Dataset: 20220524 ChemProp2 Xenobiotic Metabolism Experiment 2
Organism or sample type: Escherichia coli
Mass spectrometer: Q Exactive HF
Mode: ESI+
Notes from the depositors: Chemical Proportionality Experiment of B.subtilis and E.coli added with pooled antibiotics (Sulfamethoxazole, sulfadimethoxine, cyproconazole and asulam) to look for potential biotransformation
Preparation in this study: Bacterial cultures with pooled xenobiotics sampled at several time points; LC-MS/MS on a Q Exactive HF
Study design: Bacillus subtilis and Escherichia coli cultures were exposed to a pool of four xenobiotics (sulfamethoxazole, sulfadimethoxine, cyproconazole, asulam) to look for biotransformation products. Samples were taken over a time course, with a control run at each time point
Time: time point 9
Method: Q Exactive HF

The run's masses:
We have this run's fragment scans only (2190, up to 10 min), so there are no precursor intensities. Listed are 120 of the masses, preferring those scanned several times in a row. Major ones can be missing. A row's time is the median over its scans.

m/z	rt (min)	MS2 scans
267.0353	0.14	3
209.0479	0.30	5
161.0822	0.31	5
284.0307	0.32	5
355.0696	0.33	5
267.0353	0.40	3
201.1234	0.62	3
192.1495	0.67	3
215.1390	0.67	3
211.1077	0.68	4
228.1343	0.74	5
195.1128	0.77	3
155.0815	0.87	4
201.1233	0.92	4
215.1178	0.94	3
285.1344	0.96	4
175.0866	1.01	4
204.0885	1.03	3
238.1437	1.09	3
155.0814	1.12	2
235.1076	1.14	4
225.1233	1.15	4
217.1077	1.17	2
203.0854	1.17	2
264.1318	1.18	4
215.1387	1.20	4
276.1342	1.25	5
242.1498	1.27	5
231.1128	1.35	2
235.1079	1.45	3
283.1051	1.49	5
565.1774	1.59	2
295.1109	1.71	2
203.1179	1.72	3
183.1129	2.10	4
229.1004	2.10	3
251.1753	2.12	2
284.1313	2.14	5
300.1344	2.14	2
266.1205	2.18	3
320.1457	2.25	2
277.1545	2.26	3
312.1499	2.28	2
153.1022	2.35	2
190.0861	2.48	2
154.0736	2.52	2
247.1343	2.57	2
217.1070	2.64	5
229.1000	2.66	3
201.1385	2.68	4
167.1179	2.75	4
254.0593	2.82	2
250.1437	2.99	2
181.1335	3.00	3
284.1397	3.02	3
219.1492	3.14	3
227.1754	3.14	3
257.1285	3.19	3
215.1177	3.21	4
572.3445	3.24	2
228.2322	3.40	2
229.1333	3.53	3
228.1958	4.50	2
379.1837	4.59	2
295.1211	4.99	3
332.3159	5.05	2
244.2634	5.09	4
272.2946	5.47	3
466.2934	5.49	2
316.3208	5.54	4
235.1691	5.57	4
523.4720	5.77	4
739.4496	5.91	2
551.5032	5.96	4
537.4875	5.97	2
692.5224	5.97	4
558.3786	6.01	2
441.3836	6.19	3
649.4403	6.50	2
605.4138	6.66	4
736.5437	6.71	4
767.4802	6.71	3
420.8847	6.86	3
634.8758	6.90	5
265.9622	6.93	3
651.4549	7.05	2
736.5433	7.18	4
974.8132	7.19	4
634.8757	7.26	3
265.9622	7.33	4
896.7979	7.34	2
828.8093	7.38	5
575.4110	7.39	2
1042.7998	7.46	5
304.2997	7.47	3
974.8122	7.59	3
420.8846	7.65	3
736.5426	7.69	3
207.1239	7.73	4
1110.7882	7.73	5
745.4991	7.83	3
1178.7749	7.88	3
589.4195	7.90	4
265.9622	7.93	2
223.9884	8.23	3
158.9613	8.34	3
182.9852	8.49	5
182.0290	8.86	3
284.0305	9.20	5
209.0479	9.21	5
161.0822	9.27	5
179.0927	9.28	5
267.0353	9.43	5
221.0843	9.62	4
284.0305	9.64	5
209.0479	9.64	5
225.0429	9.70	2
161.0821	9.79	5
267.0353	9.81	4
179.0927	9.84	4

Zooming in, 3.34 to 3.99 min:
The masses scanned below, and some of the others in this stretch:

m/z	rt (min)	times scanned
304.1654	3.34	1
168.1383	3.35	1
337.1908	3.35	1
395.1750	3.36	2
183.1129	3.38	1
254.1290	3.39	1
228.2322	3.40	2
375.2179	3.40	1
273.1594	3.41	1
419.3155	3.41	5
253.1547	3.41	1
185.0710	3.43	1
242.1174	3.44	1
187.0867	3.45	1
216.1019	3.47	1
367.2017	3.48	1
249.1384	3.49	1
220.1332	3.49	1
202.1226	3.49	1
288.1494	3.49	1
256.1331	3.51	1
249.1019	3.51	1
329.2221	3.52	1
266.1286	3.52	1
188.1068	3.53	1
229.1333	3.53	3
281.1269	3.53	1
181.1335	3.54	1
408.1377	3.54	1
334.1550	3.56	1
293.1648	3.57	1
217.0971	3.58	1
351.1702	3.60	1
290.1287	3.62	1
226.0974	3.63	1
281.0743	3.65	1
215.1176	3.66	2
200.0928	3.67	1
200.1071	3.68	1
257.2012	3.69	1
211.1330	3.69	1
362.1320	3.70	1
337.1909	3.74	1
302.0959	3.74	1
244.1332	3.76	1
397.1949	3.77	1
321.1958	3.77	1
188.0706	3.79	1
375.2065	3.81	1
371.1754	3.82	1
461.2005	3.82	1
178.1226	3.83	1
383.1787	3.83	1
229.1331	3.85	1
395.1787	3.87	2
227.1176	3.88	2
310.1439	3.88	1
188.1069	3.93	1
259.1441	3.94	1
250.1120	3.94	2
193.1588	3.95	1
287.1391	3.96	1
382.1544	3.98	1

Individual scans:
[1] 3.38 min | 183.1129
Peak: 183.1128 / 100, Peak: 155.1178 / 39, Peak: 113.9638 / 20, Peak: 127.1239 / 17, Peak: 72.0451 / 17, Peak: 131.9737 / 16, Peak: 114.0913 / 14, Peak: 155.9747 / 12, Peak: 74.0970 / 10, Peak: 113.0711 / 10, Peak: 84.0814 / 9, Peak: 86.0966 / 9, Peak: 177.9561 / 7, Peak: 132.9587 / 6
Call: Ion formula probably C9H15N2O2+. This spectrum alone may not be enough to confirm it.
Possible structures for C9H14N2O2 [M+H]+ (probability): Cyclo(dehydroala-Leu), C=C1NC(=O)C(CC(C)C)NC1=O, p=0.16 | Cyclo-(dehydroAla-Ile), C=C1NC(=O)C(C(C)CC)NC1=O, p=0.03 | none of these, p=0.81
Assigned peaks: 183.1128 C9H15N2O2+ (precursor) | 155.1178 C8H15N2O+ (CO lost) | 127.1239 C7H15N2+ (C2O2 lost) | 114.0913 C6H12NO+ (C3H3NO lost) | 113.0711 C5H9N2O+ (C4H6O lost) | 86.0966 C5H12N+ (C4H3NO2 lost) | 84.0814 C5H10N+ (C4H5NO2 lost) | 74.0970 C4H12N+ | 72.0451 C3H6NO+

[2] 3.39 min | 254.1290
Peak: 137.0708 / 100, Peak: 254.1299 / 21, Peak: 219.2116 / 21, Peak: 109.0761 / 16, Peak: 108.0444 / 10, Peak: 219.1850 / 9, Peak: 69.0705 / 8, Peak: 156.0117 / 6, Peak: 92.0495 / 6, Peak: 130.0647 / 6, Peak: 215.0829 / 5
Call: Ion formula probably C15H16N3O+.
Assigned peaks: 254.1299 C15H16N3O+ (precursor) | 137.0708 C7H9N2O+ | 130.0647 C9H8N+ | 109.0761 C6H9N2+ | 108.0444 C6H6NO+ | 92.0495 C6H6N+ | 69.0705 C5H9+

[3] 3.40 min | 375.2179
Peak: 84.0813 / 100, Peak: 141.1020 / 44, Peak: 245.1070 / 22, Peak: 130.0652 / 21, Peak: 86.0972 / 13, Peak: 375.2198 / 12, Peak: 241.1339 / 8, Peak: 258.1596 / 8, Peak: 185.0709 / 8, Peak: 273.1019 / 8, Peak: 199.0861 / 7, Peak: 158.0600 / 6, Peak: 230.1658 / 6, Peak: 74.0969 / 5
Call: Likely formula C23H26N4O ([M+H]+, ion C23H27N4O+).
Possible structures for C23H26N4O [M+H]+ (probability): NCCCCCNC(=O)C(c1c[nH]c2ccccc12)c1c[nH]c2ccccc12 (in silico), p=0.12 | none of these, p=0.88
Assigned peaks: 375.2198 C23H27N4O+ (precursor) | 273.1019 C18H13N2O+ | 258.1596 C15H20N3O+ | 245.1070 C17H13N2+ | 241.1339 C15H17N2O+ | 230.1658 C14H20N3+ | 199.0861 C12H11N2O+ | 185.0709 C11H9N2O+ | 158.0600 C10H8NO+ | 141.1020 C7H13N2O+ | 130.0652 C9H8N+ | 86.0972 C5H12N+ | 84.0813 C5H10N+ | 74.0969 C4H12N+

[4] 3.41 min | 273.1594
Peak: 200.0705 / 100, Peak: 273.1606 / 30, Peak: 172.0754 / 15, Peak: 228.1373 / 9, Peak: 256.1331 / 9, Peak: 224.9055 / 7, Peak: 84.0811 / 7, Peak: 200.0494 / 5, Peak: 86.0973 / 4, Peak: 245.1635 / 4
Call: Ion formula probably C16H21N2O2+.
Assigned peaks: 273.1606 C16H21N2O2+ (precursor) | 256.1331 C16H18NO2+ (NH3 lost) | 200.0705 C12H10NO2+ (C4H11N lost) | 172.0754 C11H10NO+ | 86.0973 C5H12N+ | 84.0811 C5H10N+

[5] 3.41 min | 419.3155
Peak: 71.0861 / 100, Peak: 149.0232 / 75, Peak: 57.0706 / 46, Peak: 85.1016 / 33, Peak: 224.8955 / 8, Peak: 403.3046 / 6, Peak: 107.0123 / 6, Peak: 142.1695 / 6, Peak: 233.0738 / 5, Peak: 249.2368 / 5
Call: Likely formula C26H42O4 ([M+H]+, ion C26H43O4+). Class: Benzene and substituted derivatives.
Assigned peaks: 149.0232 C8H5O3+ | 85.1016 C6H13+ | 71.0861 C5H11+ | 57.0706 C4H9+

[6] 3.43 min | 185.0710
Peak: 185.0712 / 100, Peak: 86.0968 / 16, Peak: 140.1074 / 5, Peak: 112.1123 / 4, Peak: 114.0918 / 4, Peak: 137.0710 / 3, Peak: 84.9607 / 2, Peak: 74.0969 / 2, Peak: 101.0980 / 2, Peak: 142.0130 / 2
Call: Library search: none. No confident formula. Low-mass fragments fit 74.0969 C4H12N+.

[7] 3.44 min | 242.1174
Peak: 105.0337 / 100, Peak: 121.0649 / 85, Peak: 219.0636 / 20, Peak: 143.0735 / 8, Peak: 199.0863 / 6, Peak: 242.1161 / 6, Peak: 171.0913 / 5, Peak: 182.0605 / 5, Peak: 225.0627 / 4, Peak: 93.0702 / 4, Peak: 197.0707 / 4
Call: Composition C15H16NO2+; not identified further.
Assigned peaks: 242.1161 C15H16NO2+ (precursor) | 182.0605 C12H8NO+ (C3H8O lost) | 121.0649 C8H9O+ | 105.0337 C7H5O+ | 93.0702 C7H9+

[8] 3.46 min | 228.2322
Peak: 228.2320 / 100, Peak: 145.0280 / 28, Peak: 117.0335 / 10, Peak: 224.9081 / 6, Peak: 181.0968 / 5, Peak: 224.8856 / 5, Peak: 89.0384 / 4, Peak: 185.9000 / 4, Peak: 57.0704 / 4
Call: Ion formula probably C14H30NO+. This scan alone may not settle the call.

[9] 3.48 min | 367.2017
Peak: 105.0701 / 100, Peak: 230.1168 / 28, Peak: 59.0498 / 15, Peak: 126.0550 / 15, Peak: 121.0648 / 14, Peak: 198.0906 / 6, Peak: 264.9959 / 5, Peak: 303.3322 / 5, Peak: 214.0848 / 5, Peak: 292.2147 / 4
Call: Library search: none. Tentative formulas, best first: C22H27N2O3+ 0.59. If right, neutral C22H26N2O3, [M+H]+. Under C22H27N2O3+: fragment formulas: 230.1168 C14H16NO2+, 198.0906 C13H12NO+, 126.0550 C6H8NO2+, 121.0648 C8H9O+, 105.0701 C8H9+, 59.0498 C3H7O+.

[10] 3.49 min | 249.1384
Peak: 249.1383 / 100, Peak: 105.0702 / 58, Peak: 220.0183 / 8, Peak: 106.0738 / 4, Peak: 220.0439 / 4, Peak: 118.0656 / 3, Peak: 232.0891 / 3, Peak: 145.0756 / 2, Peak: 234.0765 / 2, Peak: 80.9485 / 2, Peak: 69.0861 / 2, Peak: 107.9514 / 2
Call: Composition C17H17N2+; not identified further. This scan alone may not settle the call.
Assigned peaks: 249.1383 C17H17N2+ (precursor) | 145.0756 C9H9N2+ | 118.0656 C8H8N+ | 105.0702 C8H9+

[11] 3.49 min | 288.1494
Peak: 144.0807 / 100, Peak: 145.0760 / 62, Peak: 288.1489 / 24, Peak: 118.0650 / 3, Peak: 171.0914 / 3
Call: Likely formula C19H17N3 ([M+H]+, ion C19H18N3+). Class: Indoles and derivatives.
Assigned peaks: 288.1489 C19H18N3+ (precursor) | 145.0760 C9H9N2+ | 144.0807 C10H10N+

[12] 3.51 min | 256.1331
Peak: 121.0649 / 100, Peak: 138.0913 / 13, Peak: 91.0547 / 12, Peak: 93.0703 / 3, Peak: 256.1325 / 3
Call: [M+H]+ of C16H17NO2; best candidate, uncertain: N-[2-(4-hydroxyphenyl)ethyl]-2-phenylacetamide, O=C(Cc1ccccc1)NCCc1ccc(O)cc1.
Possible structures for C16H17NO2 [M+H]+ (probability): N-[2-(4-hydroxyphenyl)ethyl]-2-phenylacetamide, O=C(Cc1ccccc1)NCCc1ccc(O)cc1, p=0.68 | none of these, p=0.32
Assigned peaks: 256.1325 C16H18NO2+ (precursor) | 138.0913 C8H12NO+ | 121.0649 C8H9O+ | 91.0547 C7H7+

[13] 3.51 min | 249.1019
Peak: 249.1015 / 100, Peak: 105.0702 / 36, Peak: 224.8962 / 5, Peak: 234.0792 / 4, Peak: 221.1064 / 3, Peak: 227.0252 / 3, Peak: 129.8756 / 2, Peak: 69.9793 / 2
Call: Likely formula C16H12N2O ([M+H]+, ion C16H13N2O+).
Possible structures for C16H12N2O [M+H]+ (probability): 2-(3,4-dimethylphenoxy)benzene-1,3-dicarbonitrile, Cc1ccc(Oc2c(C#N)cccc2C#N)cc1C, p=0.14 | none of these, p=0.86
Assigned peaks: 249.1015 C16H13N2O+ (precursor) | 105.0702 C8H9+

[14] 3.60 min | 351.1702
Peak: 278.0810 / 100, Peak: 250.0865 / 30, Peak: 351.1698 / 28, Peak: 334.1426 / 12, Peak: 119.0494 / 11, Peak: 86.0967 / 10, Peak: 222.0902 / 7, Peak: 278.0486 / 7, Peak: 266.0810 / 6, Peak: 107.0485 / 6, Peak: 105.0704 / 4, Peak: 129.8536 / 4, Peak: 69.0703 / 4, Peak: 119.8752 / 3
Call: Likely formula C21H22N2O3 ([M+H]+, ion C21H23N2O3+).
Assigned peaks: 351.1698 C21H23N2O3+ (precursor) | 278.0810 C17H12NO3+ (C4H11N lost) | 266.0810 C16H12NO3+ (C5H11N lost) | 250.0865 C16H12NO2+ | 119.0494 C8H7O+ | 107.0485 C7H7O+ | 86.0967 C5H12N+

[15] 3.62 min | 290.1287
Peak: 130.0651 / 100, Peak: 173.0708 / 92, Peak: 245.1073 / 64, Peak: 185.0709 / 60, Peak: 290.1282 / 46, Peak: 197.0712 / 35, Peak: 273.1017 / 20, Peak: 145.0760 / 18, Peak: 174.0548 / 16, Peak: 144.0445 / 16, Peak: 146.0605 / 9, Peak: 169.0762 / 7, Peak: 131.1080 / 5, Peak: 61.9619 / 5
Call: Composition C18H16N3O+; not identified further.
Possible structures for C18H15N3O [M+H]+ (probability): 2,2-bis(1H-indol-3-yl)acetamide, NC(=O)C(c1c[nH]c2ccccc12)c1c[nH]c2ccccc12, p=0.13 | O=C1CC2c3ccccc3NC2c2[nH]c3ccccc3c2N1, p=0.07 | O=C(NCc1c[nH]c2ccccc12)c1cc2ccccc2[nH]1 (in silico), p=0.05 | 3-(1H-indol-3-ylmethyl)-1,3-dihydro-1,4-benzodiazepin-2-one, O=C1Nc2ccccc2C=NC1Cc1c[nH]c2ccccc12, p=0.04 | none of these, p=0.71
Assigned peaks: 290.1282 C18H16N3O+ (precursor) | 273.1017 C18H13N2O+ (NH3 lost) | 245.1073 C17H13N2+ (CH3NO lost) | 197.0712 C12H9N2O+ (C6H7N lost) | 185.0709 C11H9N2O+ | 173.0708 C10H9N2O+ | 169.0762 C11H9N2+ | 146.0605 C9H8NO+ | 145.0760 C9H9N2+ | 144.0445 C9H6NO+ | 130.0651 C9H8N+

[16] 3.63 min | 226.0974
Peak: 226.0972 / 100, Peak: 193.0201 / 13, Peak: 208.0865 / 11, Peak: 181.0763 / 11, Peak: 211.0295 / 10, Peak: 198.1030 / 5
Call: Likely formula C13H11N3O ([M+H]+, ion C13H12N3O+).
Possible structures for C13H11N3O [M+H]+ (probability): Nc1ccc2cc3ccc(N)c(O)c3nc2c1 (in silico), p=0.10 | Nc1ccc2c(N)c3c(O)cccc3nc2c1 (in silico), p=0.03 | none of these, p=0.87
Assigned peaks: 226.0972 C13H12N3O+ (precursor) | 208.0865 C13H10N3+ (H2O lost) | 198.1030 C12H12N3+ (CO lost) | 181.0763 C12H9N2+ (CH3NO lost)

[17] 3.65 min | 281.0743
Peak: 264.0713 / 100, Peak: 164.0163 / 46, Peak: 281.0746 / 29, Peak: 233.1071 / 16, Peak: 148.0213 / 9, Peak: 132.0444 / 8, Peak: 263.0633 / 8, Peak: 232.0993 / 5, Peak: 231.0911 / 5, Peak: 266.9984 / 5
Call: Likely formula C16H12N2OS ([M+H]+, ion C16H13N2OS+).
Possible structures for C16H12N2OS [M+H]+ (probability): 3-(1H-indol-3-ylsulfinyl)-1H-indole, O=S(c1c[nH]c2ccccc12)c1c[nH]c2ccccc12, p=0.34 | 2-(1H-indol-2-ylsulfinyl)-1H-indole, O=S(c1cc2ccccc2[nH]1)c1cc2ccccc2[nH]1, p=0.10 | none of these, p=0.56
Assigned peaks: 281.0746 C16H13N2OS+ (precursor) | 264.0713 C16H12N2S+• | 263.0633 C16H11N2S+ (H2O lost) | 233.1071 C16H13N2+ (OS lost) | 231.0911 C16H11N2+ (H2OS lost) | 164.0163 C8H6NOS+ | 148.0213 C8H6NS+ | 132.0444 C8H6NO+

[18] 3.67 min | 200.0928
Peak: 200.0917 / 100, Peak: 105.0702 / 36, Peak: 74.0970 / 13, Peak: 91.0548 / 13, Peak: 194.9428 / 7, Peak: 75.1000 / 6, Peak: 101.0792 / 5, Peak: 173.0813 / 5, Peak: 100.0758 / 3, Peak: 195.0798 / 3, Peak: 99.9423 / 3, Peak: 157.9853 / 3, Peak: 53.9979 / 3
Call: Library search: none. No confident formula. Neutral losses: HCN to 173.0813. Low-mass fragments fit 173.0813 C8H13O4+, 100.0758 C5H10NO+.

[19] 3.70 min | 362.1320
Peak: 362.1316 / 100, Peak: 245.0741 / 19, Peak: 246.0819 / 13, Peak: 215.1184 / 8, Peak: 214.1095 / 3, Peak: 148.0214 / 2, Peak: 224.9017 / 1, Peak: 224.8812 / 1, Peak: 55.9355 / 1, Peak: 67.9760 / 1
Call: Best formula C21H19N3OS as [M+H]+; not identified further.
Assigned peaks: 362.1316 C21H20N3OS+ (precursor) | 246.0819 C13H14N2OS+• | 245.0741 C13H13N2OS+ | 215.1184 C13H15N2O+ | 214.1095 C13H14N2O+• | 148.0214 C8H6NS+

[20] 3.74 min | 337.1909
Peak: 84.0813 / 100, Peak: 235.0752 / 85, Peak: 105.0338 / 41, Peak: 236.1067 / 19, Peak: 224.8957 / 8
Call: Composition C21H25N2O2+; not identified further.
Assigned peaks: 236.1067 C16H14NO+ | 235.0752 C16H11O2+ | 105.0338 C7H5O+ | 84.0813 C5H10N+

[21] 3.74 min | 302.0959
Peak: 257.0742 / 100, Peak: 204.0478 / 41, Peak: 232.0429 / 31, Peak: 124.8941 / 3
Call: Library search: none. Tentative formulas, best first: C15H16N3O2S+ 0.78. If right, neutral C15H15N3O2S, [M+H]+. Under C15H16N3O2S+: fragment formulas: 257.0742 C14H13N2OS+, 232.0429 C12H10NO2S+, 204.0478 C11H10NOS+. Neutral losses: CH3NO to 257.0742.

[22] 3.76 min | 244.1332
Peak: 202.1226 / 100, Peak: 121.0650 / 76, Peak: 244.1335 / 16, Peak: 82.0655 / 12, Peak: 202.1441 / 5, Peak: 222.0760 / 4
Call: Composition C15H18NO2+; not identified further.
Assigned peaks: 244.1335 C15H18NO2+ (precursor) | 202.1226 C13H16NO+ (C2H2O lost) | 121.0650 C8H9O+ | 82.0655 C5H8N+

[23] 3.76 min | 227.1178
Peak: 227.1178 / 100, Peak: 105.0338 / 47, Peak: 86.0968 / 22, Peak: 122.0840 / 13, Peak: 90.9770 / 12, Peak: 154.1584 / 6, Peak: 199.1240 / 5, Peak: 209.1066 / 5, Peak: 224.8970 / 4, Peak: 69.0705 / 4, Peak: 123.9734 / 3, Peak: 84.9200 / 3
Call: Composition C14H15N2O+; not identified further.
Assigned peaks: 227.1178 C14H15N2O+ (precursor) | 209.1066 C14H13N2+ (H2O lost) | 199.1240 C13H15N2+ (CO lost) | 122.0840 C7H10N2+• | 105.0338 C7H5O+ | 69.0705 C5H9+

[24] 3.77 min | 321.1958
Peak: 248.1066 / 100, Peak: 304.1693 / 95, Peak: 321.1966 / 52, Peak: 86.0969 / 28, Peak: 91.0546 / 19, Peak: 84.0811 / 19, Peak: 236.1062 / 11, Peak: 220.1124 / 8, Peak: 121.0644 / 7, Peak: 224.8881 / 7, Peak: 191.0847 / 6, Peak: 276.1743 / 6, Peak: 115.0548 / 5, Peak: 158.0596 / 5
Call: Ion formula probably C21H25N2O+.
Assigned peaks: 321.1966 C21H25N2O+ (precursor) | 304.1693 C21H22NO+ (NH3 lost) | 276.1743 C20H22N+ (CH3NO lost) | 248.1066 C17H14NO+ (C4H11N lost) | 236.1062 C16H14NO+ (C5H11N lost) | 220.1124 C16H14N+ | 158.0596 C10H8NO+ | 121.0644 C8H9O+ | 115.0548 C9H7+ | 91.0546 C7H7+ | 86.0969 C5H12N+ | 84.0811 C5H10N+

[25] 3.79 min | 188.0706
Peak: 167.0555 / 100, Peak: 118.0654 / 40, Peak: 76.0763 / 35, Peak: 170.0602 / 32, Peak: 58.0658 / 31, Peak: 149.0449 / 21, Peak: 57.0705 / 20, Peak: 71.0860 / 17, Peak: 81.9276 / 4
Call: Ion formula probably C11H10NO2+.

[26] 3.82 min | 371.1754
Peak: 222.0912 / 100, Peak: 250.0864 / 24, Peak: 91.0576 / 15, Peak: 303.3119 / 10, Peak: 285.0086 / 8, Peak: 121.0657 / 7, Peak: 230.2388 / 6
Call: Ion formula probably C24H23N2O2+.
Assigned peaks: 250.0864 C16H12NO2+ | 222.0912 C15H12NO+ | 121.0657 C8H9O+

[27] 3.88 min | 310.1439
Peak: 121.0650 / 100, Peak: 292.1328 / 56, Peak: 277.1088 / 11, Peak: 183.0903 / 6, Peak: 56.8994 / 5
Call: Likely formula C19H19NO3 ([M+H]+, ion C19H20NO3+).
Assigned peaks: 292.1328 C19H18NO2+ (H2O lost) | 121.0650 C8H9O+

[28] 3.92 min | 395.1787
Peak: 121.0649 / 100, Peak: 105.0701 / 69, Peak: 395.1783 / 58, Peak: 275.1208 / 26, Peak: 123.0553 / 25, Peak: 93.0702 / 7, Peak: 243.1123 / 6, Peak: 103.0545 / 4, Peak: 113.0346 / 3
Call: Composition C23H27N2O2S+; not identified further.
Assigned peaks: 395.1783 C23H27N2O2S+ (precursor) | 275.1208 C15H19N2OS+ | 243.1123 C14H15N2O2+ | 123.0553 C6H7N2O+ | 121.0649 C8H9O+ | 105.0701 C8H9+ | 103.0545 C8H7+ | 93.0702 C7H9+

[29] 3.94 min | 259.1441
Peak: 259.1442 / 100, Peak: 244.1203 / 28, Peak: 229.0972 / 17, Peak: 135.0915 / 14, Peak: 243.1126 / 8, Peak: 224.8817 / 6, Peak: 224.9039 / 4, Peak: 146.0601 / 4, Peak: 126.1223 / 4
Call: Likely formula C15H18N2O2 ([M+H]+, ion C15H19N2O2+).
Assigned peaks: 259.1442 C15H19N2O2+ (precursor) | 244.1203 C14H16N2O2+• | 243.1126 C14H15N2O2+ (CH4 lost) | 229.0972 C13H13N2O2+ (C2H6 lost) | 146.0601 C9H8NO+ | 135.0915 C8H11N2+

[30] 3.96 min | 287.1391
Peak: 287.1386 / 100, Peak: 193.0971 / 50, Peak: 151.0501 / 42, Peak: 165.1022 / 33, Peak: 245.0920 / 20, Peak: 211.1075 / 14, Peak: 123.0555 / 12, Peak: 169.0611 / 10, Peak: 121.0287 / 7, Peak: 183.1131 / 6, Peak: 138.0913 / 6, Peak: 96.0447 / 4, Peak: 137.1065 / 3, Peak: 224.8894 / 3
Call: Likely formula C16H18N2O3 ([M+H]+, ion C16H19N2O3+).
Assigned peaks: 287.1386 C16H19N2O3+ (precursor) | 245.0920 C13H13N2O3+ (C3H6 lost) | 211.1075 C10H15N2O3+ (C6H4 lost) | 193.0971 C10H13N2O2+ (C6H6O lost) | 183.1131 C9H15N2O2+ | 169.0611 C7H9N2O3+ | 165.1022 C9H13N2O+ | 151.0501 C7H7N2O2+ | 138.0913 C8H12NO+ | 137.1065 C8H13N2+ | 123.0555 C6H7N2O+ | 121.0287 C7H5O2+ | 96.0447 C5H6NO+

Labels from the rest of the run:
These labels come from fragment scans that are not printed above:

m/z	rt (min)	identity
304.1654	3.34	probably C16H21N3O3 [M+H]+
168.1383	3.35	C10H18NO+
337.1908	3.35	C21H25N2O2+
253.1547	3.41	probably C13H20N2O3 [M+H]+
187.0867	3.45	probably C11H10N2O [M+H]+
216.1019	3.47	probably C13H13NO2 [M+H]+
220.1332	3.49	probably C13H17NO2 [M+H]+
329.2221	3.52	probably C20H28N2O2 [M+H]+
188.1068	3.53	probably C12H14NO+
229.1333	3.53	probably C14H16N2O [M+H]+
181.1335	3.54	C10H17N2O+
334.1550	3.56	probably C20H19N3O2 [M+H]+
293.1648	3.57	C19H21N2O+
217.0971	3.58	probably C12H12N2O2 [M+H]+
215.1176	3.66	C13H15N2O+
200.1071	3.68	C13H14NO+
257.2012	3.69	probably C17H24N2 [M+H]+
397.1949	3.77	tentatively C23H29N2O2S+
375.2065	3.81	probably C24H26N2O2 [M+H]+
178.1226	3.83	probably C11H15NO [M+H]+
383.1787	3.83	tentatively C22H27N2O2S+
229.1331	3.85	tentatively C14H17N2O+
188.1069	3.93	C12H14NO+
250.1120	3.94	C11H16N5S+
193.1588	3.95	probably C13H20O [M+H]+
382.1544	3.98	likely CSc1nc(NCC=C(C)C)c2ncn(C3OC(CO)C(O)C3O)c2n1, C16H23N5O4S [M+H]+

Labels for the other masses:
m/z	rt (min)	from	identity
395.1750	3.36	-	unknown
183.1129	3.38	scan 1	tentatively C9H15N2O2+
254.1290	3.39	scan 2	tentatively C15H16N3O+
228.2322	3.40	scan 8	tentatively C14H30NO+
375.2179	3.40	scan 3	probably C23H26N4O [M+H]+
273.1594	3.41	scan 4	tentatively C16H21N2O2+
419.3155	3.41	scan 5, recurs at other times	probably C26H42O4 [M+H]+ (perhaps background, or a peak's tail)
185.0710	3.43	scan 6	unknown
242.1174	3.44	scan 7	C15H16NO2+
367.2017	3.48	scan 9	unknown
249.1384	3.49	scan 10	probably C17H17N2+
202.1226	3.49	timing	probably [M+H-H2O]+ of the molecule that gives 220.1332 (C13H17NO2)
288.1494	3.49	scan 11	probably C19H17N3 [M+H]+
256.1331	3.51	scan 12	tentatively N-[2-(4-hydroxyphenyl)ethyl]-2-phenylacetamide, C16H17NO2 [M+H]+
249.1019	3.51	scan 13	probably C16H12N2O [M+H]+
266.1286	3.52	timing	probably [M+NH4]+ of the molecule that gives 249.1019 (C16H12N2O)
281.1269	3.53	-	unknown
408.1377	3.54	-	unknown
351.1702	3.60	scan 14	probably C21H22N2O3 [M+H]+
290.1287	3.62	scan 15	C18H16N3O+
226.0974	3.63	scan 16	probably C13H11N3O [M+H]+
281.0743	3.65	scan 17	probably C16H12N2OS [M+H]+
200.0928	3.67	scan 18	unknown
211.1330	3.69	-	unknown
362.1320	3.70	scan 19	probably C21H19N3OS [M+H]+
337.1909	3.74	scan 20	C21H25N2O2+
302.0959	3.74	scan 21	unknown
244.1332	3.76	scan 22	C15H18NO2+
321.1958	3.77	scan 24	tentatively C21H25N2O+
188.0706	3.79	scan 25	tentatively C11H10NO2+
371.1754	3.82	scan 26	tentatively C24H23N2O2+
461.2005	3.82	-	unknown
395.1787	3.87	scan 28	C23H27N2O2S+
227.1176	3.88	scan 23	C14H15N2O+
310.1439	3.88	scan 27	probably C19H19NO3 [M+H]+
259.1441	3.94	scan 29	probably C15H18N2O2 [M+H]+
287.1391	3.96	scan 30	probably C16H18N2O3 [M+H]+

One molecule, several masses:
- At 3.49 min, 2 masses probably come from one molecule, C13H17NO2: 220.1332 [M+H]+ and 202.1226 [M+H-H2O]+.
- At 3.51 min, 2 masses probably come from one molecule, C16H12N2O: 249.1019 [M+H]+ and 266.1286 [M+NH4]+.